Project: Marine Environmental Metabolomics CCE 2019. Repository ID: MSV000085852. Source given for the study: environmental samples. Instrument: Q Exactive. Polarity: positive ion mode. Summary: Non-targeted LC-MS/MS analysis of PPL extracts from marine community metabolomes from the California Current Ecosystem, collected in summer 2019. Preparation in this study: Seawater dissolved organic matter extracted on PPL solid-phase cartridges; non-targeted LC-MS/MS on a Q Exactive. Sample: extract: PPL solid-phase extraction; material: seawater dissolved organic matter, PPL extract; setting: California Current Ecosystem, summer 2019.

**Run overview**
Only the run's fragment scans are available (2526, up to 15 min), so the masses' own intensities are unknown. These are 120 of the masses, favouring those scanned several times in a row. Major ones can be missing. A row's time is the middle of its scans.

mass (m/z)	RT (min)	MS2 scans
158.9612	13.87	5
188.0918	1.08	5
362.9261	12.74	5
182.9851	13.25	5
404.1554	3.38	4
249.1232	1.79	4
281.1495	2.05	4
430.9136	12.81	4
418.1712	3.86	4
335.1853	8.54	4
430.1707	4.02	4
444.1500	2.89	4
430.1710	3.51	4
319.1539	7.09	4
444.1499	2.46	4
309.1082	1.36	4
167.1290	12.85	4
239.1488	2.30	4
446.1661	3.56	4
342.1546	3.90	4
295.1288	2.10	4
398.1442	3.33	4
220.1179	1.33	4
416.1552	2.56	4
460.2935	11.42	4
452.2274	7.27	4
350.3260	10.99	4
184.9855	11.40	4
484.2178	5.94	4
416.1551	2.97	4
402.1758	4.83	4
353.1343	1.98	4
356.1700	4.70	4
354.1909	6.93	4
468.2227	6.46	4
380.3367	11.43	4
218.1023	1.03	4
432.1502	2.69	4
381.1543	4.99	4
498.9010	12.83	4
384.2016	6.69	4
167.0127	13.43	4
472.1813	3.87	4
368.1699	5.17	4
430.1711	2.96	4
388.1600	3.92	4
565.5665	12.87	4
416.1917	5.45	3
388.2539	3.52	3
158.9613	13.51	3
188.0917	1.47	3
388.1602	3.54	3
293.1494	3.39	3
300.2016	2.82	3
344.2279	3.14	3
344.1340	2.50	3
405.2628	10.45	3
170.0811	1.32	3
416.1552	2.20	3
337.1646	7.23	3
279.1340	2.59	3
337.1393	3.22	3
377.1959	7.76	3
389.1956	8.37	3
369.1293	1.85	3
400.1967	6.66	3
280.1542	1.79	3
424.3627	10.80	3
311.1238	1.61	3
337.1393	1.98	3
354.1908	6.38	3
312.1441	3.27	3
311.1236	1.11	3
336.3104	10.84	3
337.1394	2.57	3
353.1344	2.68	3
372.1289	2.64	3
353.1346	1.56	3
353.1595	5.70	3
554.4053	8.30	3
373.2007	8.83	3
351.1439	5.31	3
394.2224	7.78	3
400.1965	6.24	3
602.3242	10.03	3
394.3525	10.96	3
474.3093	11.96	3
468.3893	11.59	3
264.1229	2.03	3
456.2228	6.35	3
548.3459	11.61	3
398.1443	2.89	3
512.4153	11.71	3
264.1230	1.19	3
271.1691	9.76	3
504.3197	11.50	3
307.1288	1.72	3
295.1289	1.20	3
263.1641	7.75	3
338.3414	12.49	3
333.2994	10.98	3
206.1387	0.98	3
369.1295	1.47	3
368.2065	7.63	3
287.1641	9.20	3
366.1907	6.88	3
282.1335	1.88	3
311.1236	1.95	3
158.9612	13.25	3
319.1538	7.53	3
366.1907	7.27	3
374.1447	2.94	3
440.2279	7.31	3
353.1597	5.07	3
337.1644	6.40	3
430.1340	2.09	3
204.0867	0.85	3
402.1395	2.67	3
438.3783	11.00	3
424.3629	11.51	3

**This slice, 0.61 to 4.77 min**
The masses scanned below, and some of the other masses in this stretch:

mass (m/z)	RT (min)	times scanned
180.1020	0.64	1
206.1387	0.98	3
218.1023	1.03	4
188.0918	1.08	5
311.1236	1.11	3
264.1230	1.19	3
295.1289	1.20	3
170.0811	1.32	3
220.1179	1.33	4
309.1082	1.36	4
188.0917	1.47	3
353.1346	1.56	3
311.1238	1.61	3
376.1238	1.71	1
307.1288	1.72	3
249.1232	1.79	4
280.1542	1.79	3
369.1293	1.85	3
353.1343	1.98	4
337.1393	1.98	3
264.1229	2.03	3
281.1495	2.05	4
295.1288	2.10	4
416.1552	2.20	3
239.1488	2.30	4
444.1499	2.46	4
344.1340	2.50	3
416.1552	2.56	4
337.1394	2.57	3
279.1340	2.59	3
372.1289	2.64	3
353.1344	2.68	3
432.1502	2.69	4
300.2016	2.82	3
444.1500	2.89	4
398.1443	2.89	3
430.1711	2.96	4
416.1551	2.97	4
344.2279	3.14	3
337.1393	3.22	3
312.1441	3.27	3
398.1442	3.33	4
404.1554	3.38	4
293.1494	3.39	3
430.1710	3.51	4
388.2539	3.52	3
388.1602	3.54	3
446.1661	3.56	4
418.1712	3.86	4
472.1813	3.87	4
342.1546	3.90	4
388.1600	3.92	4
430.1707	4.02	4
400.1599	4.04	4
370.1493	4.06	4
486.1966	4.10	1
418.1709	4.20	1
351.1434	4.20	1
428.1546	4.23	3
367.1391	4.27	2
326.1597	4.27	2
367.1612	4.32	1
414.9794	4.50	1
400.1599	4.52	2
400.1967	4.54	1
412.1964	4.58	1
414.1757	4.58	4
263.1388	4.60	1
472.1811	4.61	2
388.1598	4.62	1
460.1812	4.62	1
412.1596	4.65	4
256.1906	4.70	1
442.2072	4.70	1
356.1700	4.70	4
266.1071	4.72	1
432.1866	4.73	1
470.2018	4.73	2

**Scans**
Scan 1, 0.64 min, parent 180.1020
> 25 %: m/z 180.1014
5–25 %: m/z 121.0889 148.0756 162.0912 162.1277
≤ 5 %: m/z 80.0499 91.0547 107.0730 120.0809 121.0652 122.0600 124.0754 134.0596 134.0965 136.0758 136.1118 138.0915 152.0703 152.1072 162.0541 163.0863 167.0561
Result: Ion formula C10H14NO2+; adduct and structure open.
Assigned peaks: 80.0499 C5H6N+ (loss of C5H8O2); 91.0547 C7H7+ (loss of C3H7NO2); 107.0730 C7H9N+•; 120.0809 C8H10N+ (loss of C2H4O2); 121.0652 C8H9O+ (loss of C2H5NO); 121.0889 C8H11N+•; 122.0600 C7H8NO+ (loss of C3H6O); 124.0754 C7H10NO+ (loss of C3H4O); 134.0596 C8H8NO+ (loss of C2H6O); 134.0965 C9H12N+ (loss of CH2O2); 136.0758 C8H10NO+ (loss of C2H4O); 136.1118 C9H14N+ (loss of CO2); 138.0915 C8H12NO+ (loss of C2H2O); 148.0756 C9H10NO+ (loss of CH4O); 152.0703 C8H10NO2+ (loss of C2H4); 152.1072 C9H14NO+ (loss of CO); 162.0912 C10H12NO+ (loss of H2O); 180.1014 precursor

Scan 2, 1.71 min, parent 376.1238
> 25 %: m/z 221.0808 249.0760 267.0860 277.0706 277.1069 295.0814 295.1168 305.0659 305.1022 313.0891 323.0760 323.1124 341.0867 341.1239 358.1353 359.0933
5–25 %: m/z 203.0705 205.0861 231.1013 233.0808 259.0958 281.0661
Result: Likely formula C15H18O10 ([M+NH4]+, ion C15H22NO10+).
Assigned peaks: 203.0705 C12H11O3+; 205.0861 C12H13O3+ (loss of C3H9NO7); 221.0808 C12H13O4+ (loss of C3H9NO6); 233.0808 C13H13O4+; 249.0760 C13H13O5+; 267.0860 C13H15O6+ (loss of C2H7NO4); 277.0706 C14H13O6+; 281.0661 C13H13O7+; 295.0814 C14H15O7+; 305.0659 C15H13O7+; 323.0760 C15H15O8+ (loss of 2 H2O + NH3); 341.0867 C15H17O9+ (loss of H2O + NH3)

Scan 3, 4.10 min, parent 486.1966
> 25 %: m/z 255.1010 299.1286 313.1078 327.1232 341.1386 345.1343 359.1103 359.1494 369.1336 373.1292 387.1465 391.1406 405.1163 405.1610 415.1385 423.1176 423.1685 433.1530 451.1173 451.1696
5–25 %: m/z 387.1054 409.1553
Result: Likely formula C22H28O11 ([M+NH4]+, ion C22H32NO11+).

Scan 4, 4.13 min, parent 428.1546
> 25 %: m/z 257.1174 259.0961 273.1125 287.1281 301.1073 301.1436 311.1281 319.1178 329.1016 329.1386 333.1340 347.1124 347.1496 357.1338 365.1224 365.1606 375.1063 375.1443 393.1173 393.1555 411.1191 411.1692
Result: Likely formula C19H22O10 ([M+NH4]+, ion C19H26NO10+).

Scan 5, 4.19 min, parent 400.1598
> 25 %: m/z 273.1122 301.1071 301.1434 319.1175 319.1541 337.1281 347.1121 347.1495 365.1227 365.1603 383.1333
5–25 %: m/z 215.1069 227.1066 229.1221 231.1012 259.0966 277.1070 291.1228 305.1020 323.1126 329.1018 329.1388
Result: Likely formula C18H22O9 ([M+NH4]+, ion C18H26NO9+).
Assigned peaks: 215.1069 C14H15O2+ (loss of C4H11NO7); 227.1066 C15H15O2+; 229.1221 C15H17O2+ (loss of C3H9NO7); 259.0966 C15H15O4+; 273.1122 C16H17O4+; 277.1070 C15H17O5+ (loss of C3H9NO4); 291.1228 C16H19O5+ (loss of C2H7NO4); 301.1071 C17H17O5+; 305.1020 C16H17O6+; 319.1175 C17H19O6+; 323.1126 C16H19O7+ (loss of C2H7NO2); 329.1018 C18H17O6+; 337.1281 C17H21O7+ (loss of CH5NO2); 383.1333 C18H23O9+ (loss of NH3)

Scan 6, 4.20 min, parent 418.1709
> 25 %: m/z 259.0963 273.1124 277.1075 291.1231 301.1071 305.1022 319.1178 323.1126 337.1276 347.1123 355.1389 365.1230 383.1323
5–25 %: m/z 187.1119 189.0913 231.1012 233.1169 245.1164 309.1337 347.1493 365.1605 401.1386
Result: Likely formula C18H24O10 ([M+NH4]+, ion C18H28NO10+).
Assigned peaks: 187.1119 C13H15O+; 189.0913 C12H13O2+; 259.0963 C15H15O4+; 273.1124 C16H17O4+; 277.1075 C15H17O5+; 291.1231 C16H19O5+; 301.1071 C17H17O5+; 305.1022 C16H17O6+; 309.1337 C16H21O6+ (loss of C2H7NO4); 319.1178 C17H19O6+; 323.1126 C16H19O7+; 347.1123 C18H19O7+; 355.1389 C17H23O8+ (loss of CH5NO2); 365.1230 C18H21O8+ (loss of 2 H2O + NH3)

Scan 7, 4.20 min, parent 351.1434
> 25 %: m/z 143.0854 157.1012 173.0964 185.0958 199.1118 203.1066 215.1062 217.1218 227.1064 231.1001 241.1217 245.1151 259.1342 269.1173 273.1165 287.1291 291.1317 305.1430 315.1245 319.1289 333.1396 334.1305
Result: Precursor loses 2 H2O to 315.1245, CH2O2 + H2O to 287.1291. Small ions: 157.1012 C12H13+, 143.0854 C11H11+.

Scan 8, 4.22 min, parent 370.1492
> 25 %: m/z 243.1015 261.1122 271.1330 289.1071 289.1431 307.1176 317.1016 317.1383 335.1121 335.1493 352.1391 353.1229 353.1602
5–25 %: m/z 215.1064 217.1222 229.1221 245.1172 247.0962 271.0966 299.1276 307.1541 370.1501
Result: Ion formula C17H24NO8+; adduct and structure open.
Assigned peaks: 215.1064 C14H15O2+ (loss of C3H9NO6); 217.1222 C14H17O2+ (loss of C3H7NO6); 229.1221 C15H17O2+ (loss of C2H7NO6); 243.1015 C15H15O3+; 245.1172 C15H17O3+ (loss of C2H7NO5); 261.1122 C15H17O4+ (loss of C2H7NO4); 271.0966 C16H15O4+; 289.1071 C16H17O5+; 307.1176 C16H19O6+ (loss of CH5NO2); 352.1391 C17H22NO7+ (loss of H2O); 353.1229 C17H21O8+ (loss of NH3); 370.1501 precursor

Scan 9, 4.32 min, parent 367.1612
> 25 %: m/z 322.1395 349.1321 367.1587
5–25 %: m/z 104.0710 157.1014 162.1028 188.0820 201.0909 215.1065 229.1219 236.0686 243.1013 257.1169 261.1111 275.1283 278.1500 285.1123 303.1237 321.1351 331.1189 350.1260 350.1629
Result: Candidate ion formulas, none certain: C16H23N4O6+ 0.12. Small ions: 162.1028 C9H12N3+, 157.1014 C12H13+, 104.0710 C4H10NO2+.

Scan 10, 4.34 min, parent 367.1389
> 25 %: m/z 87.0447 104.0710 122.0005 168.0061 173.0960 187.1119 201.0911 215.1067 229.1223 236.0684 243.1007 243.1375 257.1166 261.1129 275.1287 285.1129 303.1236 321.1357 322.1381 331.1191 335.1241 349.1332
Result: Precursor loses 2 H2O to 331.1191, CH2O2 to 321.1357, CH2O2 + H2O to 303.1236. Small ions: 104.0710 C4H10NO2+, 87.0447 C4H7O2+.

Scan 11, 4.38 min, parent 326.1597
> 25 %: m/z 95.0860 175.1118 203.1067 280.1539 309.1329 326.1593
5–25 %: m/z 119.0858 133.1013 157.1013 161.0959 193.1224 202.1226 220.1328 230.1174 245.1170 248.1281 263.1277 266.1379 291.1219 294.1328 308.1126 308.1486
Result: Likely formula C16H23NO6 ([M+H]+, ion C16H24NO6+).
Assigned peaks: 95.0860 C7H11+; 119.0858 C9H11+; 133.1013 C10H13+ (loss of C6H11NO6); 157.1013 C12H13+ (loss of C4H11NO6); 161.0959 C11H13O+ (loss of C5H11NO5); 175.1118 C12H15O+ (loss of C4H9NO5); 193.1224 C12H17O2+ (loss of C4H7NO4); 202.1226 C13H16NO+ (loss of C3H8O5); 203.1067 C13H15O2+ (loss of C3H9NO4); 230.1174 C14H16NO2+; 245.1170 C15H17O3+; 248.1281 C14H18NO3+ (loss of C2H6O3); 263.1277 C15H19O4+ (loss of CH5NO2); 309.1329 C16H21O6+ (loss of NH3); 326.1593 precursor

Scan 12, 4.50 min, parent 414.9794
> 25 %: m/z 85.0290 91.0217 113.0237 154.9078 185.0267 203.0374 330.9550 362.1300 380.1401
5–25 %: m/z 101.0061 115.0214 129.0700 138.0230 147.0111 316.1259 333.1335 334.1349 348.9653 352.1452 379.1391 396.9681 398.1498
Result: Candidate ion formulas, none certain: C15H11O10S2+ 0.28. Small ions: 129.0700 C10H9+, 113.0237 C5H5O3+, 85.0290 C4H5O2+.

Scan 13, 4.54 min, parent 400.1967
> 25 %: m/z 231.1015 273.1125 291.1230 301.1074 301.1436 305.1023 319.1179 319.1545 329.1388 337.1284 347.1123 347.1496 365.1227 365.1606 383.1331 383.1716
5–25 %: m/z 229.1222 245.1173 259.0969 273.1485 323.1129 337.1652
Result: Likely formula C19H26O8 ([M+NH4]+, ion C19H30NO8+).
Assigned peaks: 273.1125 C16H17O4+; 273.1485 C17H21O3+; 291.1230 C16H19O5+; 301.1074 C17H17O5+; 301.1436 C18H21O4+; 305.1023 C16H17O6+; 319.1179 C17H19O6+; 319.1545 C18H23O5+; 323.1129 C16H19O7+; 329.1388 C19H21O5+; 337.1284 C17H21O7+; 337.1652 C18H25O6+ (loss of CH5NO2); 347.1496 C19H23O6+ (loss of 2 H2O + NH3); 365.1606 C19H25O7+ (loss of H2O + NH3); 383.1716 C19H27O8+ (loss of NH3)

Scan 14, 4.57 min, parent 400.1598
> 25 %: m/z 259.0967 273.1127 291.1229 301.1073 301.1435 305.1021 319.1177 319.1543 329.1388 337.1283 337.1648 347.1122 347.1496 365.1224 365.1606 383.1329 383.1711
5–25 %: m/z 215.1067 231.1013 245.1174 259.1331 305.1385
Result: Likely formula C18H22O9 ([M+NH4]+, ion C18H26NO9+).
Assigned peaks: 215.1067 C14H15O2+ (loss of C4H11NO7); 245.1174 C15H17O3+ (loss of C3H9NO6); 259.0967 C15H15O4+; 259.1331 C16H19O3+ (loss of C2H7NO6); 273.1127 C16H17O4+; 291.1229 C16H19O5+ (loss of C2H7NO4); 301.1073 C17H17O5+; 305.1021 C16H17O6+; 305.1385 C17H21O5+ (loss of CH5NO4); 319.1177 C17H19O6+; 337.1283 C17H21O7+ (loss of CH5NO2); 347.1122 C18H19O7+ (loss of 2 H2O + NH3)

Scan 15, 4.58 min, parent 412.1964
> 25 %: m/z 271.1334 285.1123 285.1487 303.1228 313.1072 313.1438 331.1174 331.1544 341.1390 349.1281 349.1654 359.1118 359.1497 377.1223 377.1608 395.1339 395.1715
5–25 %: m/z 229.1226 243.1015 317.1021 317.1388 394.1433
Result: Likely formula C20H26O8 ([M+NH4]+, ion C20H30NO8+).
Assigned peaks: 229.1226 C15H17O2+ (loss of C5H13NO6); 271.1334 C17H19O3+; 285.1123 C17H17O4+; 285.1487 C18H21O3+; 303.1228 C17H19O5+; 313.1072 C18H17O5+; 313.1438 C19H21O4+; 317.1021 C17H17O6+; 317.1388 C18H21O5+; 331.1174 C18H19O6+; 331.1544 C19H23O5+; 341.1390 C20H21O5+; 349.1281 C18H21O7+; 349.1654 C19H25O6+ (loss of CH5NO2); 359.1497 C20H23O6+ (loss of 2 H2O + NH3); 377.1608 C20H25O7+ (loss of H2O + NH3); 395.1715 C20H27O8+ (loss of NH3)

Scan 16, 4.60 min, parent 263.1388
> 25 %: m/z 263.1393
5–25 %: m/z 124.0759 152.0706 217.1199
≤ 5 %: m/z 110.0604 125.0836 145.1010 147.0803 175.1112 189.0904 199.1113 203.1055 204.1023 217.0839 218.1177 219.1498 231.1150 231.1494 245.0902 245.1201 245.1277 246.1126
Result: Ion formula probably C14H19N2O3+. This scan alone may not settle the call.
Assigned peaks: 110.0604 C6H8NO+ (loss of C8H11NO2); 124.0759 C7H10NO+ (loss of C7H9NO2); 147.0803 C10H11O+ (loss of C4H8N2O2); 152.0706 C8H10NO2+ (loss of C6H9NO); 204.1023 C12H14NO2+ (loss of C2H5NO); 218.1177 C13H16NO2+ (loss of CH3NO); 219.1498 C13H19N2O+ (loss of CO2); 246.1126 C14H16NO3+ (loss of NH3); 263.1393 precursor
Structure candidates for C14H18N2O3 [M+H]+, most likely first: Reposal, CCC1(C2=CC3CCC(C2)C3)C(=O)NC(=O)NC1=O, p=0.12; other, p=0.88

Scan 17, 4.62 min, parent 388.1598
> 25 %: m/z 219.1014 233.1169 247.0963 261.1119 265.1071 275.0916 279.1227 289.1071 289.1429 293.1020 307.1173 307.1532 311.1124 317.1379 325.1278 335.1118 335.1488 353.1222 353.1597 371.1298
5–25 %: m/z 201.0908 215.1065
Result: Likely formula C17H22O9 ([M+NH4]+, ion C17H26NO9+). Likely class: Prenol lipids.
Assigned peaks: 201.0908 C13H13O2+; 215.1065 C14H15O2+; 219.1014 C13H15O3+ (loss of C4H11NO6); 247.0963 C14H15O4+; 261.1119 C15H17O4+; 265.1071 C14H17O5+ (loss of C3H9NO4); 275.0916 C15H15O5+; 279.1227 C15H19O5+ (loss of C2H7NO4); 289.1071 C16H17O5+; 293.1020 C15H17O6+; 307.1173 C16H19O6+; 311.1124 C15H19O7+ (loss of C2H7NO2); 325.1278 C16H21O7+ (loss of CH5NO2)

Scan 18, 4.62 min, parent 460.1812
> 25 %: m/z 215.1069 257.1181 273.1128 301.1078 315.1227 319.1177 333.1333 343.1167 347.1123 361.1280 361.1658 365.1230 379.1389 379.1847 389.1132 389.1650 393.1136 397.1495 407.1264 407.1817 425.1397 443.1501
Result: Likely formula C20H26O11 ([M+NH4]+, ion C20H30NO11+).
Assigned peaks: 215.1069 C14H15O2+; 301.1078 C17H17O5+; 315.1227 C18H19O5+; 319.1177 C17H19O6+; 333.1333 C18H21O6+; 347.1123 C18H19O7+; 361.1280 C19H21O7+; 365.1230 C18H21O8+; 379.1389 C19H23O8+; 397.1495 C19H25O9+ (loss of CH5NO2)

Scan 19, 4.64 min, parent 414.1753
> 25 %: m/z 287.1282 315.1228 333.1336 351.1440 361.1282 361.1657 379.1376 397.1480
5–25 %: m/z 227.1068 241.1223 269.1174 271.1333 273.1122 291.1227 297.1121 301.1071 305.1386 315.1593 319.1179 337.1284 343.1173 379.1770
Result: Likely formula C19H24O9 ([M+NH4]+, ion C19H28NO9+).
Assigned peaks: 227.1068 C15H15O2+; 241.1223 C16H17O2+; 269.1174 C17H17O3+; 271.1333 C17H19O3+; 273.1122 C16H17O4+; 287.1282 C17H19O4+; 291.1227 C16H19O5+ (loss of C3H9NO4); 297.1121 C18H17O4+; 301.1071 C17H17O5+; 305.1386 C17H21O5+ (loss of C2H7NO4); 315.1228 C18H19O5+; 319.1179 C17H19O6+; 333.1336 C18H21O6+; 337.1284 C17H21O7+ (loss of C2H7NO2); 343.1173 C19H19O6+; 351.1440 C18H23O7+ (loss of CH5NO2); 361.1282 C19H21O7+ (loss of 2 H2O + NH3)

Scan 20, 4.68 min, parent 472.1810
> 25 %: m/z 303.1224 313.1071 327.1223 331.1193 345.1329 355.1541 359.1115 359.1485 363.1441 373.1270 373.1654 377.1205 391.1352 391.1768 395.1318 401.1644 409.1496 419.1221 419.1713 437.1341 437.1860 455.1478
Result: Ion formula C21H30NO11+; adduct and structure open.

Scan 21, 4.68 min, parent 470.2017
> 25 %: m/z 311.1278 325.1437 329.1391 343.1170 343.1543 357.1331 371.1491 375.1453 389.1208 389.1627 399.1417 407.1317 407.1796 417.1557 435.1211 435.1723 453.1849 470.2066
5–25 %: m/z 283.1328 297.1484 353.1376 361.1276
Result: Ion formula C22H32NO10+; adduct and structure open.
Assigned peaks: 297.1484 C19H21O3+; 311.1278 C19H19O4+; 325.1437 C20H21O4+; 329.1391 C19H21O5+; 343.1543 C20H23O5+; 357.1331 C20H21O6+; 371.1491 C21H23O6+; 375.1453 C20H23O7+; 407.1796 C17H29NO10+•; 417.1557 C22H25O8+ (loss of 2 H2O + NH3); 470.2066 precursor

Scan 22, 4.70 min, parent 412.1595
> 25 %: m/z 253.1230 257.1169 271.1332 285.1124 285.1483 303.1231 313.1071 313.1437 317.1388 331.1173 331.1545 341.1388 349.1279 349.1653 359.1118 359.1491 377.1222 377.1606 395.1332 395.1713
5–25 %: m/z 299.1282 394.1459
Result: Likely formula C19H22O9 ([M+NH4]+, ion C19H26NO9+).
Assigned peaks: 253.1230 C17H17O2+; 257.1169 C16H17O3+ (loss of C3H9NO6); 271.1332 C17H19O3+ (loss of C2H7NO6); 285.1124 C17H17O4+; 285.1483 C18H21O3+ (loss of CH5NO6); 299.1282 C18H19O4+; 303.1231 C17H19O5+ (loss of C2H7NO4); 313.1071 C18H17O5+; 317.1388 C18H21O5+ (loss of CH5NO4); 331.1173 C18H19O6+; 349.1279 C18H21O7+ (loss of CH5NO2); 395.1332 C19H23O9+ (loss of NH3)

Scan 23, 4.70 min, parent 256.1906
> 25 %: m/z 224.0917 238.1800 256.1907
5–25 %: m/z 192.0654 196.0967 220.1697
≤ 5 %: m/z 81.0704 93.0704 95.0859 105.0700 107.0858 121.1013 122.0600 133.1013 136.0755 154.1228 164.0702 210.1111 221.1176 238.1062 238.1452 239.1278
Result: Likely formula C14H25NO3 ([M+H]+, ion C14H26NO3+).

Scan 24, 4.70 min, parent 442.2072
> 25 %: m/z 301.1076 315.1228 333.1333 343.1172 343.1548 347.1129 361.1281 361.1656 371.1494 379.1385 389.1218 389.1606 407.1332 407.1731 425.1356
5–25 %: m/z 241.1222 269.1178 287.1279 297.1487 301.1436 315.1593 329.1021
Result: Likely formula C21H28O9 ([M+NH4]+, ion C21H32NO9+).
Assigned peaks: 241.1222 C16H17O2+; 297.1487 C19H21O3+; 301.1436 C18H21O4+; 315.1228 C18H19O5+; 315.1593 C19H23O4+; 329.1021 C18H17O6+; 333.1333 C18H21O6+; 343.1172 C19H19O6+; 343.1548 C20H23O5+; 347.1129 C18H19O7+; 361.1281 C19H21O7+; 361.1656 C20H25O6+; 371.1494 C21H23O6+; 379.1385 C19H23O8+; 389.1606 C21H25O7+ (loss of 2 H2O + NH3); 407.1731 C21H27O8+ (loss of H2O + NH3)

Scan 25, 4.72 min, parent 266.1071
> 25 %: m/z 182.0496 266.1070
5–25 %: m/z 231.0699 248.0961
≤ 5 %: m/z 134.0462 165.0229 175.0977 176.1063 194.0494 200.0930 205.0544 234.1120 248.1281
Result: Likely CSc1nc(NCC=C(C)CO)c2[nH]cnc2n1 (C11H15N5OS, [M+H]+).
Assigned peaks: 182.0496 C6H8N5S+ (loss of C5H8O); 231.0699 C11H11N4S+ (loss of H2O + NH3); 266.1070 precursor
Structure candidates for C11H15N5OS [M+H]+, most likely first: CSc1nc(NCC=C(C)CO)c2[nH]cnc2n1, p=0.80; other, p=0.20

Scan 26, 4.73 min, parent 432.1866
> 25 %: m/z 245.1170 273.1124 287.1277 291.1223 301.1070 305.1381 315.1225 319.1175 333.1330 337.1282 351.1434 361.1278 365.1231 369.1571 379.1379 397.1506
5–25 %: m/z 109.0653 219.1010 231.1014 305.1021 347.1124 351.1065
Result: Likely formula C19H26O10 ([M+NH4]+, ion C19H30NO10+).
Assigned peaks: 109.0653 C7H9O+; 231.1014 C14H15O3+; 273.1124 C16H17O4+; 287.1277 C17H19O4+; 301.1070 C17H17O5+; 305.1021 C16H17O6+; 305.1381 C17H21O5+; 315.1225 C18H19O5+; 319.1175 C17H19O6+; 333.1330 C18H21O6+; 337.1282 C17H21O7+; 347.1124 C18H19O7+; 365.1231 C18H21O8+; 369.1571 C18H25O8+ (loss of CH5NO2); 397.1506 C19H25O9+ (loss of H2O + NH3)

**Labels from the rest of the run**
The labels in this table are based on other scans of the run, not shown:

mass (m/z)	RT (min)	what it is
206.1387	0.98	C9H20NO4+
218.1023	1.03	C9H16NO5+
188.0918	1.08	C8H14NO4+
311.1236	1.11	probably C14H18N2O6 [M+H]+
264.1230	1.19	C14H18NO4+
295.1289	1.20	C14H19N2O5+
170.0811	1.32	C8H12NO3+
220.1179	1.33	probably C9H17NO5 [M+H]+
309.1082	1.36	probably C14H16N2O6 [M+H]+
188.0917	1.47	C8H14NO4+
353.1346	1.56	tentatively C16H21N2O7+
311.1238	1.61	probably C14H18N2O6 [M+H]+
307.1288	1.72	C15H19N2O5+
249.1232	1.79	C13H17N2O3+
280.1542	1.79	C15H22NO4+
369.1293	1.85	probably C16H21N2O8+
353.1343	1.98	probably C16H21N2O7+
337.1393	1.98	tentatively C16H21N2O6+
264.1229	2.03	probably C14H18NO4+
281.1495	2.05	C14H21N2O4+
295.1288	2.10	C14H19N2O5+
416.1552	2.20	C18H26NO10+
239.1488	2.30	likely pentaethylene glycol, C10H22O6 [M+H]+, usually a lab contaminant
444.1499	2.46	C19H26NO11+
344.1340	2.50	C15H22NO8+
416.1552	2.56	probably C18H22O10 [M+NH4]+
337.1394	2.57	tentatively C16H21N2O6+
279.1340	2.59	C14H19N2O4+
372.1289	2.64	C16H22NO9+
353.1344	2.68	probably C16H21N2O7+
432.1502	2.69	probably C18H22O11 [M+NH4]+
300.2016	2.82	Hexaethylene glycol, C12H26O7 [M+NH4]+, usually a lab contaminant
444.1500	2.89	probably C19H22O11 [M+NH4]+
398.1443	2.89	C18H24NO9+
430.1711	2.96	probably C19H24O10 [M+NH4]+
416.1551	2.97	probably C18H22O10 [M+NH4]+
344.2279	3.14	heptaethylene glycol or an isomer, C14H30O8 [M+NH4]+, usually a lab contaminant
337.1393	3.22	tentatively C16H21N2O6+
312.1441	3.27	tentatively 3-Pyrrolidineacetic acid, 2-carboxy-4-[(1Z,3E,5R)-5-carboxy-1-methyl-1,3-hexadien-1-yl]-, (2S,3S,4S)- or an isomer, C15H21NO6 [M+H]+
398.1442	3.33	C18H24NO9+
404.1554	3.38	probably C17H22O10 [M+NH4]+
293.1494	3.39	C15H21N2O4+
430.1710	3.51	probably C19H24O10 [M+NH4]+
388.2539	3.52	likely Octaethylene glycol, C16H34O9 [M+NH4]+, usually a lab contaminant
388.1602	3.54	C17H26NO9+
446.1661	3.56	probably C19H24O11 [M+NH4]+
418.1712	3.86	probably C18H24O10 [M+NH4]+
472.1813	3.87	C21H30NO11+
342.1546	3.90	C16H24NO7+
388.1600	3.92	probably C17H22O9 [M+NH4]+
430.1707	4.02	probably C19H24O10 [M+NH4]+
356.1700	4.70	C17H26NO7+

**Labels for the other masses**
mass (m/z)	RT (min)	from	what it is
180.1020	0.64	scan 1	C10H14NO2+
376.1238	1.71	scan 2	probably C15H18O10 [M+NH4]+
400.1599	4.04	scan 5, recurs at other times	probably C18H22O9 [M+NH4]+ (perhaps background, or a peak's tail)
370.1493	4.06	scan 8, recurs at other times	C17H24NO8+ (perhaps background, or a peak's tail)
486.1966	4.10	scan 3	probably C22H28O11 [M+NH4]+
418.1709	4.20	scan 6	probably C18H24O10 [M+NH4]+
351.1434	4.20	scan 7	no label
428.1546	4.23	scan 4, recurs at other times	probably C19H22O10 [M+NH4]+ (perhaps background, or a peak's tail)
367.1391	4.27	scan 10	no label
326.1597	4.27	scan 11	probably C16H23NO6 [M+H]+
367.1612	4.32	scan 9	no label
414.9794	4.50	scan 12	no label
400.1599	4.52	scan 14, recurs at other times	probably C18H22O9 [M+NH4]+ (perhaps background, or a peak's tail)
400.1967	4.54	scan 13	probably C19H26O8 [M+NH4]+
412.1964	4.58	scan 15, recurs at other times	probably C20H26O8 [M+NH4]+ (perhaps background, or a peak's tail)
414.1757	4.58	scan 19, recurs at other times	probably C19H24O9 [M+NH4]+ (perhaps background, or a peak's tail)
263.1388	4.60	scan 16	tentatively C14H19N2O3+
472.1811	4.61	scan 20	probably C21H30NO11+
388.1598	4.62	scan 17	probably C17H22O9 [M+NH4]+
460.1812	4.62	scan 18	probably C20H26O11 [M+NH4]+
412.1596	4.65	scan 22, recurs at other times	probably C19H22O9 [M+NH4]+ (perhaps background, or a peak's tail)
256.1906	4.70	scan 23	probably C14H25NO3 [M+H]+
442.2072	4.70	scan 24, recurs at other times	probably C21H28O9 [M+NH4]+ (perhaps background, or a peak's tail)
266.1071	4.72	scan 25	likely CSc1nc(NCC=C(C)CO)c2[nH]cnc2n1, C11H15N5OS [M+H]+
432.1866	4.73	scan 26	probably C19H26O10 [M+NH4]+
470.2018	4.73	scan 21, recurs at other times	C22H32NO10+ (perhaps background, or a peak's tail)